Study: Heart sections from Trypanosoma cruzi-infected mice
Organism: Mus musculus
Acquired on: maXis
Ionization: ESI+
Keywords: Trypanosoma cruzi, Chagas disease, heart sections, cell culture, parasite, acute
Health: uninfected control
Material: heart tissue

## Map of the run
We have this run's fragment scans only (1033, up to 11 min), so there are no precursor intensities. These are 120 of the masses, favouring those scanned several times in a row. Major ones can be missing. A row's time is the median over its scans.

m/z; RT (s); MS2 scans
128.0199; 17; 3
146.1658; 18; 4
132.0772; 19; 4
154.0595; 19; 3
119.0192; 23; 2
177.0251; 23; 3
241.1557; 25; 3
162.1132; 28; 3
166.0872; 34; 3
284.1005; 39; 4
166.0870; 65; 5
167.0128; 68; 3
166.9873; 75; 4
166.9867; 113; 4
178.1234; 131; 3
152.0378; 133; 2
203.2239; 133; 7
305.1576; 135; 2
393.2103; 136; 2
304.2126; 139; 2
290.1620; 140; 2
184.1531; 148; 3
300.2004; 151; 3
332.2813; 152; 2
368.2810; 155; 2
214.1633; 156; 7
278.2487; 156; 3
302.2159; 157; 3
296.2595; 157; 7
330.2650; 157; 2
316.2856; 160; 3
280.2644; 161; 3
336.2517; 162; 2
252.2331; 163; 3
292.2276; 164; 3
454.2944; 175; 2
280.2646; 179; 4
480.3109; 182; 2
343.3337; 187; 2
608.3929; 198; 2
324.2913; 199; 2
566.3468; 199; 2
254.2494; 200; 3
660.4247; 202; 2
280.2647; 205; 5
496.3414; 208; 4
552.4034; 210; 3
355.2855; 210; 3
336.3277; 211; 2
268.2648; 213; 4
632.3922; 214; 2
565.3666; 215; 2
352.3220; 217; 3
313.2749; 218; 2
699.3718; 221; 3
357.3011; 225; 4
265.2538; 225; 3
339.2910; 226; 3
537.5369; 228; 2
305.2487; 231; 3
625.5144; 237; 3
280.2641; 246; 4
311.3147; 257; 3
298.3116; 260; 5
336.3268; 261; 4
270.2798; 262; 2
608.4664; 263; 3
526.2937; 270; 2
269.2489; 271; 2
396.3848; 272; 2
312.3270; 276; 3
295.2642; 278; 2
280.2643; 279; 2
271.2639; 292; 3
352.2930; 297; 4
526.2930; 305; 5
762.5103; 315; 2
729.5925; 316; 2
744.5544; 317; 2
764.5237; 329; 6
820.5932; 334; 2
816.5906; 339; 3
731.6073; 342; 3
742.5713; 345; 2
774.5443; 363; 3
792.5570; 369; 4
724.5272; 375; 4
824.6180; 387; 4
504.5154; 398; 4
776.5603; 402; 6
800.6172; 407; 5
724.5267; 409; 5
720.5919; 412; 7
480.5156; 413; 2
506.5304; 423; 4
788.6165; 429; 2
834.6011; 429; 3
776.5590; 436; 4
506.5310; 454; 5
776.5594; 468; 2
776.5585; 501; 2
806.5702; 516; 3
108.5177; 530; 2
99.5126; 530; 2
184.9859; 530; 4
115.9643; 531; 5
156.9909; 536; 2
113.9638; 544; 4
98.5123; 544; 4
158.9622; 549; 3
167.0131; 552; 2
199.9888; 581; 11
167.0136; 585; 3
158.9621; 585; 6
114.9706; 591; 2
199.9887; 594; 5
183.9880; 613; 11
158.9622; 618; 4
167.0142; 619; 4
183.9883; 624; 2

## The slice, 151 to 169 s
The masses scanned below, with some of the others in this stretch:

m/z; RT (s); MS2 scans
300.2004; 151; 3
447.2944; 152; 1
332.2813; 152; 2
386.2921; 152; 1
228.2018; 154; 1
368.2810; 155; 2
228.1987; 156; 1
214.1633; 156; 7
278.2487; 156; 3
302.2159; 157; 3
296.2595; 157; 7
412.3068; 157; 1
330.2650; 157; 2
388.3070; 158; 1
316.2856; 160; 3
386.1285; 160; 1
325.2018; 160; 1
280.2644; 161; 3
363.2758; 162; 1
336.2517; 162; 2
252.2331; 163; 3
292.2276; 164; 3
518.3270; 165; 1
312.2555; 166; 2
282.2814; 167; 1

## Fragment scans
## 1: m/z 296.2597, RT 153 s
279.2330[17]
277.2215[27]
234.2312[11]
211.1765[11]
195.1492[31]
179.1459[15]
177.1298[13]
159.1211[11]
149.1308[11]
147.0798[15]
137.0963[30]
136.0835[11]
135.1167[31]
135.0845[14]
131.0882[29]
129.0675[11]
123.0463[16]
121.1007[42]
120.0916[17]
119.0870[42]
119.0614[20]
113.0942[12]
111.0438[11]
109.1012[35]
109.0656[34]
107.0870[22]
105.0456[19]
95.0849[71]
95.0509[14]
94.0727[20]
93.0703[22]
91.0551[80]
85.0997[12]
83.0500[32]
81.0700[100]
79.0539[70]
Likely formula C18H30O2 ([M+NH4]+, ion C18H34NO2+). Confidence 0.85.
Peak formulas, by exact mass:
  m/z 279.2330 C18H31O2+ loss of NH3
  m/z 149.1308 C11H17+ loss of C7H17NO2
  m/z 147.0798 C10H11O+
  m/z 137.0963 C9H13O+ loss of C9H21NO
  m/z 135.1167 C10H15+ loss of C8H19NO2
  m/z 121.1007 C9H13+ loss of C9H21NO2
  m/z 119.0870 C9H11+
  m/z 111.0438 C6H7O2+ loss of C12H27N
  m/z 109.1012 C8H13+ loss of C10H21NO2
  m/z 109.0656 C7H9O+ loss of C11H25NO
  m/z 107.0870 C8H11+ loss of C10H23NO2
  m/z 95.0849 C7H11+
  m/z 95.0509 C6H7O+
  m/z 93.0703 C7H9+
  m/z 91.0551 C7H7+
  m/z 85.0997 C6H13+
  m/z 83.0500 C5H7O+
  m/z 81.0700 C6H9+
  m/z 79.0539 C6H7+

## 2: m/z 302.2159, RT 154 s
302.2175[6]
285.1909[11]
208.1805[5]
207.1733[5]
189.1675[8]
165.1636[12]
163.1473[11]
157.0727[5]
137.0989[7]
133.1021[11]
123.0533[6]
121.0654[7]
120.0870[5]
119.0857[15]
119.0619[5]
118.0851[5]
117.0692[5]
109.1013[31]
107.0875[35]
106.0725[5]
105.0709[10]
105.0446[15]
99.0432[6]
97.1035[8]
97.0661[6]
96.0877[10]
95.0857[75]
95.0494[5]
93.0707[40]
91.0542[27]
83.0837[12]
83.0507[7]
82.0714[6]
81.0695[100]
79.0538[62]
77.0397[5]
Neutral losses: NH3 to 285.1909. Candidate ion formulas, none certain: C16H32NO2S+ 0.57. The first would be C16H31NO2S as [M+H]+. If C16H32NO2S+: fragment formulas: 285.1909 C16H29O2S+, 207.1733 C14H23O+, 189.1675 C11H25S+, 165.1636 C12H21+, 163.1473 C12H19+, 133.1021 C10H13+, 121.0654 C8H9O+, 119.0857 C9H11+, 118.0851 C5H12NO2+, 117.0692 C9H9+, 109.1013 C8H13+, 105.0709 C8H9+, 99.0432 C5H7O2+, 97.0661 C6H9O+, 95.0857 C7H11+, 95.0494 C6H7O+, 93.0707 C7H9+, 91.0542 C7H7+, 83.0837 C6H11+, 83.0507 C5H7O+, 81.0695 C6H9+, 79.0538 C6H7+, 77.0397 C6H5+. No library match.

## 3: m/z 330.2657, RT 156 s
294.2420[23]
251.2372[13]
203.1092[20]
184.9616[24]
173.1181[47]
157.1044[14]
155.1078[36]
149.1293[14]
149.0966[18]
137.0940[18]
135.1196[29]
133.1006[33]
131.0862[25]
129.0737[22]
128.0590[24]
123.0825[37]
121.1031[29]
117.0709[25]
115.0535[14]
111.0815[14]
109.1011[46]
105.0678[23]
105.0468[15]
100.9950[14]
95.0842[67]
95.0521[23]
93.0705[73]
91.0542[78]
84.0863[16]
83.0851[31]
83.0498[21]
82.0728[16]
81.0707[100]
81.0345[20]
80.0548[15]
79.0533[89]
Best ion formula, uncertain: C18H36NO4+. Confidence 0.73.
Peak formulas, by exact mass:
  m/z 294.2420 C18H32NO2+ loss of 2 H2O
  m/z 251.2372 C17H31O+ loss of CH5NO3
  m/z 173.1181 C9H17O3+ loss of C9H19NO
  m/z 155.1078 C9H15O2+ loss of C9H21NO2
  m/z 149.0966 C10H13O+
  m/z 133.1006 C10H13+
  m/z 131.0862 C10H11+
  m/z 117.0709 C9H9+
  m/z 115.0535 C9H7+
  m/z 111.0815 C7H11O+
  m/z 109.1011 C8H13+
  m/z 95.0842 C7H11+
  m/z 93.0705 C7H9+
  m/z 91.0542 C7H7+
  m/z 83.0851 C6H11+
  m/z 83.0498 C5H7O+
  m/z 81.0707 C6H9+
  m/z 81.0345 C5H5O+
  m/z 79.0533 C6H7+

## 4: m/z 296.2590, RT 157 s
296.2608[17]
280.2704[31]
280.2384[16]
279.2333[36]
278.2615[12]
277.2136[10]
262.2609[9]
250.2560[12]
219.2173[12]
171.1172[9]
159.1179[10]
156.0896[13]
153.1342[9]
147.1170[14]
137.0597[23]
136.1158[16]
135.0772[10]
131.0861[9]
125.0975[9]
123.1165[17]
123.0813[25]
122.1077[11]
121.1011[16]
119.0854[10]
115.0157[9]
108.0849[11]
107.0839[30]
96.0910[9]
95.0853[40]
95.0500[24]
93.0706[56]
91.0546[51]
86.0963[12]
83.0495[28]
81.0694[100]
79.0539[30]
Ion formula C18H34NO2+; adduct and structure open. Confidence 0.98.
Peak formulas, by exact mass:
  m/z 296.2608 C18H34NO2+ precursor
  m/z 279.2333 C18H31O2+ loss of NH3
  m/z 159.1179 C12H15+
  m/z 147.1170 C11H15+
  m/z 137.0597 C8H9O2+
  m/z 131.0861 C10H11+
  m/z 125.0975 C8H13O+ loss of C10H21NO
  m/z 123.1165 C9H15+ loss of C9H19NO2
  m/z 123.0813 C8H11O+ loss of C10H23NO
  m/z 121.1011 C9H13+ loss of C9H21NO2
  m/z 119.0854 C9H11+
  m/z 107.0839 C8H11+ loss of C10H23NO2
  m/z 95.0853 C7H11+
  m/z 95.0500 C6H7O+
  m/z 93.0706 C7H9+
  m/z 91.0546 C7H7+
  m/z 86.0963 C5H12N+
  m/z 83.0495 C5H7O+
  m/z 81.0694 C6H9+
  m/z 79.0539 C6H7+

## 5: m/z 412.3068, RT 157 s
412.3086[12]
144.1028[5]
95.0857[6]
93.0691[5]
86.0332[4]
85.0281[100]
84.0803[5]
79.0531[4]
Fragments are those of a acylcarnitine. Mass fits CAR 16:2;O, C23H41NO5, as [M+H]+.
Peak formulas, by exact mass:
  m/z 412.3086 C23H42NO5+ precursor
  m/z 144.1028 C7H14NO2+
  m/z 95.0857 C7H11+
  m/z 93.0691 C7H9+
  m/z 85.0281 C4H5O2+
  m/z 84.0803 C5H10N+
  m/z 79.0531 C6H7+

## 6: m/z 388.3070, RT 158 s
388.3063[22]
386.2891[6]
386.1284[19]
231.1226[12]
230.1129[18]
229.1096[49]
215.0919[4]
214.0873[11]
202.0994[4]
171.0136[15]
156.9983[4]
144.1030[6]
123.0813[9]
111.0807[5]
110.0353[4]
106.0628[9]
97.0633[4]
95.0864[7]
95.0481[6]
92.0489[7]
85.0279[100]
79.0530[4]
acylcarnitine; CAR 14:0;O; C21H41NO5; [M+H]+. The places of the oxygens and of any double bond are not determined.
Peak formulas, by exact mass:
  m/z 388.3063 C21H42NO5+ precursor
  m/z 231.1226 C11H19O5+ loss of C10H23N
  m/z 144.1030 C7H14NO2+
  m/z 123.0813 C8H11O+
  m/z 111.0807 C7H11O+
  m/z 97.0633 C6H9O+
  m/z 95.0864 C7H11+
  m/z 95.0481 C6H7O+
  m/z 92.0489 C6H6N+
  m/z 85.0279 C4H5O2+
  m/z 79.0530 C6H7+

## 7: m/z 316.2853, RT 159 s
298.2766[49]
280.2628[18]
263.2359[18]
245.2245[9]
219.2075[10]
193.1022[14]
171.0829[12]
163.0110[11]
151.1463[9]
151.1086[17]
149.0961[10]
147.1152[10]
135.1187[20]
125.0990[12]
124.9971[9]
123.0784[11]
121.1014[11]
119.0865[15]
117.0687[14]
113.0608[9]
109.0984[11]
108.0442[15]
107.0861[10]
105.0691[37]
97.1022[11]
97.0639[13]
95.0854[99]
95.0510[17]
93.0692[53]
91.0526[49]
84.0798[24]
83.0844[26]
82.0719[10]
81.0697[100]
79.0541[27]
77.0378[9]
Ion formula C18H38NO3+; adduct and structure open. Confidence 0.99.
Peak formulas, by exact mass:
  m/z 298.2766 C18H36NO2+ loss of H2O
  m/z 280.2628 C18H34NO+ loss of 2 H2O
  m/z 263.2359 C18H31O+ loss of 2 H2O + NH3
  m/z 245.2245 C18H29+
  m/z 149.0961 C10H13O+
  m/z 147.1152 C11H15+
  m/z 135.1187 C10H15+
  m/z 121.1014 C9H13+
  m/z 119.0865 C9H11+
  m/z 117.0687 C9H9+
  m/z 113.0608 C6H9O2+
  m/z 107.0861 C8H11+
  m/z 105.0691 C8H9+
  m/z 97.1022 C7H13+
  m/z 97.0639 C6H9O+
  m/z 95.0854 C7H11+
  m/z 95.0510 C6H7O+
  m/z 93.0692 C7H9+
  m/z 91.0526 C7H7+
  m/z 84.0798 C5H10N+
  m/z 83.0844 C6H11+
  m/z 81.0697 C6H9+
  m/z 79.0541 C6H7+
  m/z 77.0378 C6H5+

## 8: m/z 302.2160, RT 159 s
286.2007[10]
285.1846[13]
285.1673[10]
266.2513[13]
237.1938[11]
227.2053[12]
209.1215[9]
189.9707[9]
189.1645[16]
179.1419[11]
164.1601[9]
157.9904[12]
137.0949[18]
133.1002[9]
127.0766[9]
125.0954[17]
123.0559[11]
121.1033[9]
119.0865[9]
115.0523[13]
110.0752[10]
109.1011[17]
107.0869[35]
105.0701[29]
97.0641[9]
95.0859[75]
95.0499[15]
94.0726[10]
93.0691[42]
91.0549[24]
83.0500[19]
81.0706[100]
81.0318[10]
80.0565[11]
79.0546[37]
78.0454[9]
By mass alone: 107.0869 C8H11+, 81.0706 C6H9+. Candidate ion formulas, none certain: C16H32NO2S+ 0.39. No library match.

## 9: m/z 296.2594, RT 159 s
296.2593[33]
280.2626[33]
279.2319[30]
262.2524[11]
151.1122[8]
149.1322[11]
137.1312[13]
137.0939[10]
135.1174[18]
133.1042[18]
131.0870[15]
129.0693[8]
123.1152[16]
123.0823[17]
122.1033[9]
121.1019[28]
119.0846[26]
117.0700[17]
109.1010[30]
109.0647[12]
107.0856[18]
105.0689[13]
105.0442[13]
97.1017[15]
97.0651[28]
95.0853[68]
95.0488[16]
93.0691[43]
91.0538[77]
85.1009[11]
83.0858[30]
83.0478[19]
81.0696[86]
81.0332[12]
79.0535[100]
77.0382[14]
Ion formula C18H34NO2+; adduct and structure open. Confidence 0.99.
Peak formulas, by exact mass:
  m/z 296.2593 C18H34NO2+ precursor
  m/z 279.2319 C18H31O2+ loss of NH3
  m/z 151.1122 C10H15O+ loss of C8H19NO
  m/z 149.1322 C11H17+ loss of C7H17NO2
  m/z 137.1312 C10H17+ loss of C8H17NO2
  m/z 135.1174 C10H15+ loss of C8H19NO2
  m/z 131.0870 C10H11+
  m/z 129.0693 C10H9+
  m/z 123.1152 C9H15+ loss of C9H19NO2
  m/z 123.0823 C8H11O+ loss of C10H23NO
  m/z 121.1019 C9H13+ loss of C9H21NO2
  m/z 119.0846 C9H11+
  m/z 117.0700 C9H9+
  m/z 109.1010 C8H13+ loss of C10H21NO2
  m/z 109.0647 C7H9O+ loss of C11H25NO
  m/z 107.0856 C8H11+ loss of C10H23NO2
  m/z 105.0689 C8H9+
  m/z 97.1017 C7H13+ loss of C11H21NO2
  m/z 97.0651 C6H9O+ loss of C12H25NO
  m/z 95.0853 C7H11+
  m/z 95.0488 C6H7O+
  m/z 93.0691 C7H9+
  m/z 91.0538 C7H7+
  m/z 85.1009 C6H13+
  m/z 83.0858 C6H11+
  m/z 83.0478 C5H7O+
  m/z 81.0696 C6H9+
  m/z 81.0332 C5H5O+
  m/z 79.0535 C6H7+
  m/z 77.0382 C6H5+

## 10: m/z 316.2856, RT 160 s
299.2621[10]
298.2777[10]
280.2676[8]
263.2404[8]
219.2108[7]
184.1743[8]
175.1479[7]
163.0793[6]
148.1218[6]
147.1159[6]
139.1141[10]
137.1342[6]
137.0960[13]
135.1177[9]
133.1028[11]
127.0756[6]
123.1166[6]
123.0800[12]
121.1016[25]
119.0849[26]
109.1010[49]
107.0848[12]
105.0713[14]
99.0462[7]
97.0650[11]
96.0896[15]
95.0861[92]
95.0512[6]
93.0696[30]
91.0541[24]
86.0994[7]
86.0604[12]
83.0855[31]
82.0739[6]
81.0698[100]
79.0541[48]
Ion formula C18H38NO3+; adduct and structure open. Confidence 0.99.
Peak formulas, by exact mass:
  m/z 219.2108 C16H27+
  m/z 147.1159 C11H15+
  m/z 137.1342 C10H17+
  m/z 137.0960 C9H13O+
  m/z 135.1177 C10H15+
  m/z 133.1028 C10H13+
  m/z 127.0756 C7H11O2+
  m/z 123.1166 C9H15+
  m/z 123.0800 C8H11O+
  m/z 121.1016 C9H13+
  m/z 119.0849 C9H11+
  m/z 109.1010 C8H13+
  m/z 107.0848 C8H11+
  m/z 105.0713 C8H9+
  m/z 97.0650 C6H9O+
  m/z 95.0861 C7H11+
  m/z 93.0696 C7H9+
  m/z 91.0541 C7H7+
  m/z 86.0604 C4H8NO+
  m/z 83.0855 C6H11+
  m/z 81.0698 C6H9+
  m/z 79.0541 C6H7+

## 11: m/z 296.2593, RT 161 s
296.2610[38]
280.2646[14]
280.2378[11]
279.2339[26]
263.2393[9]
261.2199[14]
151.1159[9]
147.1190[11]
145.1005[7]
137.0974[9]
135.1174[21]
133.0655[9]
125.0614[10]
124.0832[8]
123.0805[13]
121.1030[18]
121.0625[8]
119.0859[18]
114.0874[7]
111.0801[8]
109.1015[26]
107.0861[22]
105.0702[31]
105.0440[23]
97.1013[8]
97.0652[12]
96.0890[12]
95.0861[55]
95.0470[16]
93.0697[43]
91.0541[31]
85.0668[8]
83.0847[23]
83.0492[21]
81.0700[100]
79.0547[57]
Ion formula C18H34NO2+; adduct and structure open. Confidence 0.99.
Peak formulas, by exact mass:
  m/z 296.2610 C18H34NO2+ precursor
  m/z 279.2339 C18H31O2+ loss of NH3
  m/z 261.2199 C18H29O+ loss of H2O + NH3
  m/z 145.1005 C11H13+
  m/z 137.0974 C9H13O+ loss of C9H21NO
  m/z 135.1174 C10H15+ loss of C8H19NO2
  m/z 133.0655 C9H9O+
  m/z 125.0614 C7H9O2+ loss of C11H25N
  m/z 123.0805 C8H11O+ loss of C10H23NO
  m/z 121.1030 C9H13+ loss of C9H21NO2
  m/z 119.0859 C9H11+
  m/z 111.0801 C7H11O+ loss of C11H23NO
  m/z 109.1015 C8H13+ loss of C10H21NO2
  m/z 107.0861 C8H11+ loss of C10H23NO2
  m/z 105.0702 C8H9+
  m/z 97.1013 C7H13+ loss of C11H21NO2
  m/z 97.0652 C6H9O+ loss of C12H25NO
  m/z 95.0861 C7H11+
  m/z 93.0697 C7H9+
  m/z 91.0541 C7H7+
  m/z 83.0847 C6H11+
  m/z 83.0492 C5H7O+
  m/z 81.0700 C6H9+
  m/z 79.0547 C6H7+

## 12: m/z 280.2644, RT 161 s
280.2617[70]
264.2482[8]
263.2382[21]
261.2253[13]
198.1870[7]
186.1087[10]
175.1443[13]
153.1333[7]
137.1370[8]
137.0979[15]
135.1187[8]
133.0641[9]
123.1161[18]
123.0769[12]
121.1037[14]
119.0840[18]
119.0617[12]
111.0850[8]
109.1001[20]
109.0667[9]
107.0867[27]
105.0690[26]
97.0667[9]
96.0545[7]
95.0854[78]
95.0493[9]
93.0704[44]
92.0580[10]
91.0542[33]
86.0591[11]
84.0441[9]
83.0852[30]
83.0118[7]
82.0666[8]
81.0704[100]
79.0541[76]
Ion formula C18H34NO+; adduct and structure open. Confidence 0.99.
Peak formulas, by exact mass:
  m/z 280.2617 C18H34NO+ precursor
  m/z 263.2382 C18H31O+ loss of NH3
  m/z 198.1870 C12H24NO+ loss of C6H10
  m/z 137.0979 C9H13O+ loss of C9H21N
  m/z 135.1187 C10H15+ loss of C8H19NO
  m/z 123.1161 C9H15+ loss of C9H19NO
  m/z 119.0840 C9H11+
  m/z 109.1001 C8H13+ loss of C10H21NO
  m/z 107.0867 C8H11+ loss of C10H23NO
  m/z 105.0690 C8H9+
  m/z 95.0854 C7H11+ loss of C11H23NO
  m/z 95.0493 C6H7O+ loss of C12H27N
  m/z 93.0704 C7H9+ loss of C11H25NO
  m/z 91.0542 C7H7+
  m/z 86.0591 C4H8NO+ loss of C14H26
  m/z 84.0441 C4H6NO+ loss of C14H28
  m/z 83.0852 C6H11+ loss of C12H23NO
  m/z 82.0666 C5H8N+ loss of C13H26O
  m/z 81.0704 C6H9+ loss of C12H25NO
  m/z 79.0541 C6H7+

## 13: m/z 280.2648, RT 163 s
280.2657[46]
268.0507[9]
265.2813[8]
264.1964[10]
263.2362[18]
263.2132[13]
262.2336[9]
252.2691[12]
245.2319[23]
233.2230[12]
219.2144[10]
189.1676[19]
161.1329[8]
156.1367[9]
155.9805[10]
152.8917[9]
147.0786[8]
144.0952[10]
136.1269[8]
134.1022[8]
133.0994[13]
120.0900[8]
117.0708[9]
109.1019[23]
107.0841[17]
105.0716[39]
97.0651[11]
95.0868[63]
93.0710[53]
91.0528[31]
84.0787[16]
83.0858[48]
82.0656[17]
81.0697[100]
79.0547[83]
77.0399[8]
Ion formula C18H34NO+; adduct and structure open. Confidence 0.99.
Peak formulas, by exact mass:
  m/z 280.2657 C18H34NO+ precursor
  m/z 263.2362 C18H31O+ loss of NH3
  m/z 252.2691 C17H34N+ loss of CO
  m/z 156.1367 C9H18NO+ loss of C9H16
  m/z 117.0708 C9H9+
  m/z 109.1019 C8H13+ loss of C10H21NO
  m/z 107.0841 C8H11+ loss of C10H23NO
  m/z 105.0716 C8H9+
  m/z 97.0651 C6H9O+ loss of C12H25N
  m/z 95.0868 C7H11+ loss of C11H23NO
  m/z 93.0710 C7H9+ loss of C11H25NO
  m/z 91.0528 C7H7+
  m/z 83.0858 C6H11+ loss of C12H23NO
  m/z 82.0656 C5H8N+ loss of C13H26O
  m/z 81.0697 C6H9+ loss of C12H25NO
  m/z 79.0547 C6H7+
  m/z 77.0399 C6H5+

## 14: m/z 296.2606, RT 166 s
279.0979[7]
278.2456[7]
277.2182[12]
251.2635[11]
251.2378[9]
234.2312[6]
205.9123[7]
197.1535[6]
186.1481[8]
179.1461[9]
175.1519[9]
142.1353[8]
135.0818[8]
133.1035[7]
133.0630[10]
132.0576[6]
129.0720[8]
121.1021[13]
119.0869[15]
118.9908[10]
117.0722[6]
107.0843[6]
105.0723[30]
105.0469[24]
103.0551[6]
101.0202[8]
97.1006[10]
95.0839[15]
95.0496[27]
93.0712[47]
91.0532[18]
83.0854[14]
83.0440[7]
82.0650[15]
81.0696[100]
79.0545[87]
Ion formula C18H34NO2+; adduct and structure open. Confidence 0.96.
Peak formulas, by exact mass:
  m/z 278.2456 C18H32NO+ loss of H2O
  m/z 251.2378 C17H31O+ loss of CH3NO
  m/z 197.1535 C12H21O2+ loss of C6H13N
  m/z 186.1481 C10H20NO2+ loss of C8H14
  m/z 135.0818 C9H11O+
  m/z 121.1021 C9H13+ loss of C9H21NO2
  m/z 119.0869 C9H11+
  m/z 107.0843 C8H11+ loss of C10H23NO2
  m/z 103.0551 C8H7+
  m/z 97.1006 C7H13+ loss of C11H21NO2
  m/z 95.0839 C7H11+
  m/z 95.0496 C6H7O+
  m/z 93.0712 C7H9+
  m/z 91.0532 C7H7+
  m/z 83.0854 C6H11+
  m/z 82.0650 C5H8N+
  m/z 81.0696 C6H9+
  m/z 79.0545 C6H7+

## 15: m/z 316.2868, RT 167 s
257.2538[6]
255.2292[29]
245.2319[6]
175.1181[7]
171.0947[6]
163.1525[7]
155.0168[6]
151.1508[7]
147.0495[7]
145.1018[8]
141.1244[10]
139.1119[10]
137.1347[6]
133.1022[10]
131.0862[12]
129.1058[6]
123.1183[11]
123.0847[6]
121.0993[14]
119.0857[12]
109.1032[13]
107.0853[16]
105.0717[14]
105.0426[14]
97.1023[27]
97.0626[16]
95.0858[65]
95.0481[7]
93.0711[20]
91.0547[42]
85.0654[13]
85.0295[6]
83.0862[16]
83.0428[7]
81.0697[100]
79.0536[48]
Ion formula C18H38NO3+; adduct and structure open. Confidence 0.99.
Peak formulas, by exact mass:
  m/z 255.2292 C16H31O2+ loss of C2H7NO
  m/z 145.1018 C11H13+
  m/z 139.1119 C9H15O+
  m/z 133.1022 C10H13+
  m/z 131.0862 C10H11+
  m/z 123.1183 C9H15+
  m/z 119.0857 C9H11+
  m/z 107.0853 C8H11+
  m/z 105.0717 C8H9+
  m/z 97.1023 C7H13+
  m/z 95.0858 C7H11+
  m/z 95.0481 C6H7O+
  m/z 93.0711 C7H9+
  m/z 91.0547 C7H7+
  m/z 85.0654 C5H9O+
  m/z 85.0295 C4H5O2+
  m/z 83.0862 C6H11+
  m/z 81.0697 C6H9+
  m/z 79.0536 C6H7+

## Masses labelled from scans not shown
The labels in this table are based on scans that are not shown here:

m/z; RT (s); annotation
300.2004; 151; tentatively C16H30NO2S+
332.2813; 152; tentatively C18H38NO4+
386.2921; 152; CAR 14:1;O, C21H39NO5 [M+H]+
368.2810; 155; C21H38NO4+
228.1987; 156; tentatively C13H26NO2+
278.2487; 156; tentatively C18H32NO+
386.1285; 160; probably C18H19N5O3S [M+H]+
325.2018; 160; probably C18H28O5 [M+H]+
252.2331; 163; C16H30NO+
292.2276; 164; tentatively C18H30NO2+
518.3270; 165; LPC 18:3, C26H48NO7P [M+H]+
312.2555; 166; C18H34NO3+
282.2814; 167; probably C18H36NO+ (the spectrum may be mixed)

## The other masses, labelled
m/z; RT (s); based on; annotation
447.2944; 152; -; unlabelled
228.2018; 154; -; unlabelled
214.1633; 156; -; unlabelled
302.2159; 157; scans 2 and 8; unlabelled
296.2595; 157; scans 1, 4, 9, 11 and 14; probably C18H30O2 [M+NH4]+
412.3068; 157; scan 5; CAR 16:2;O, C23H41NO5 [M+H]+
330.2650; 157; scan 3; tentatively C18H36NO4+
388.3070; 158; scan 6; CAR 14:0;O, C21H41NO5 [M+H]+
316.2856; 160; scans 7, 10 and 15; C18H38NO3+
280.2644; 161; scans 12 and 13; C18H34NO+
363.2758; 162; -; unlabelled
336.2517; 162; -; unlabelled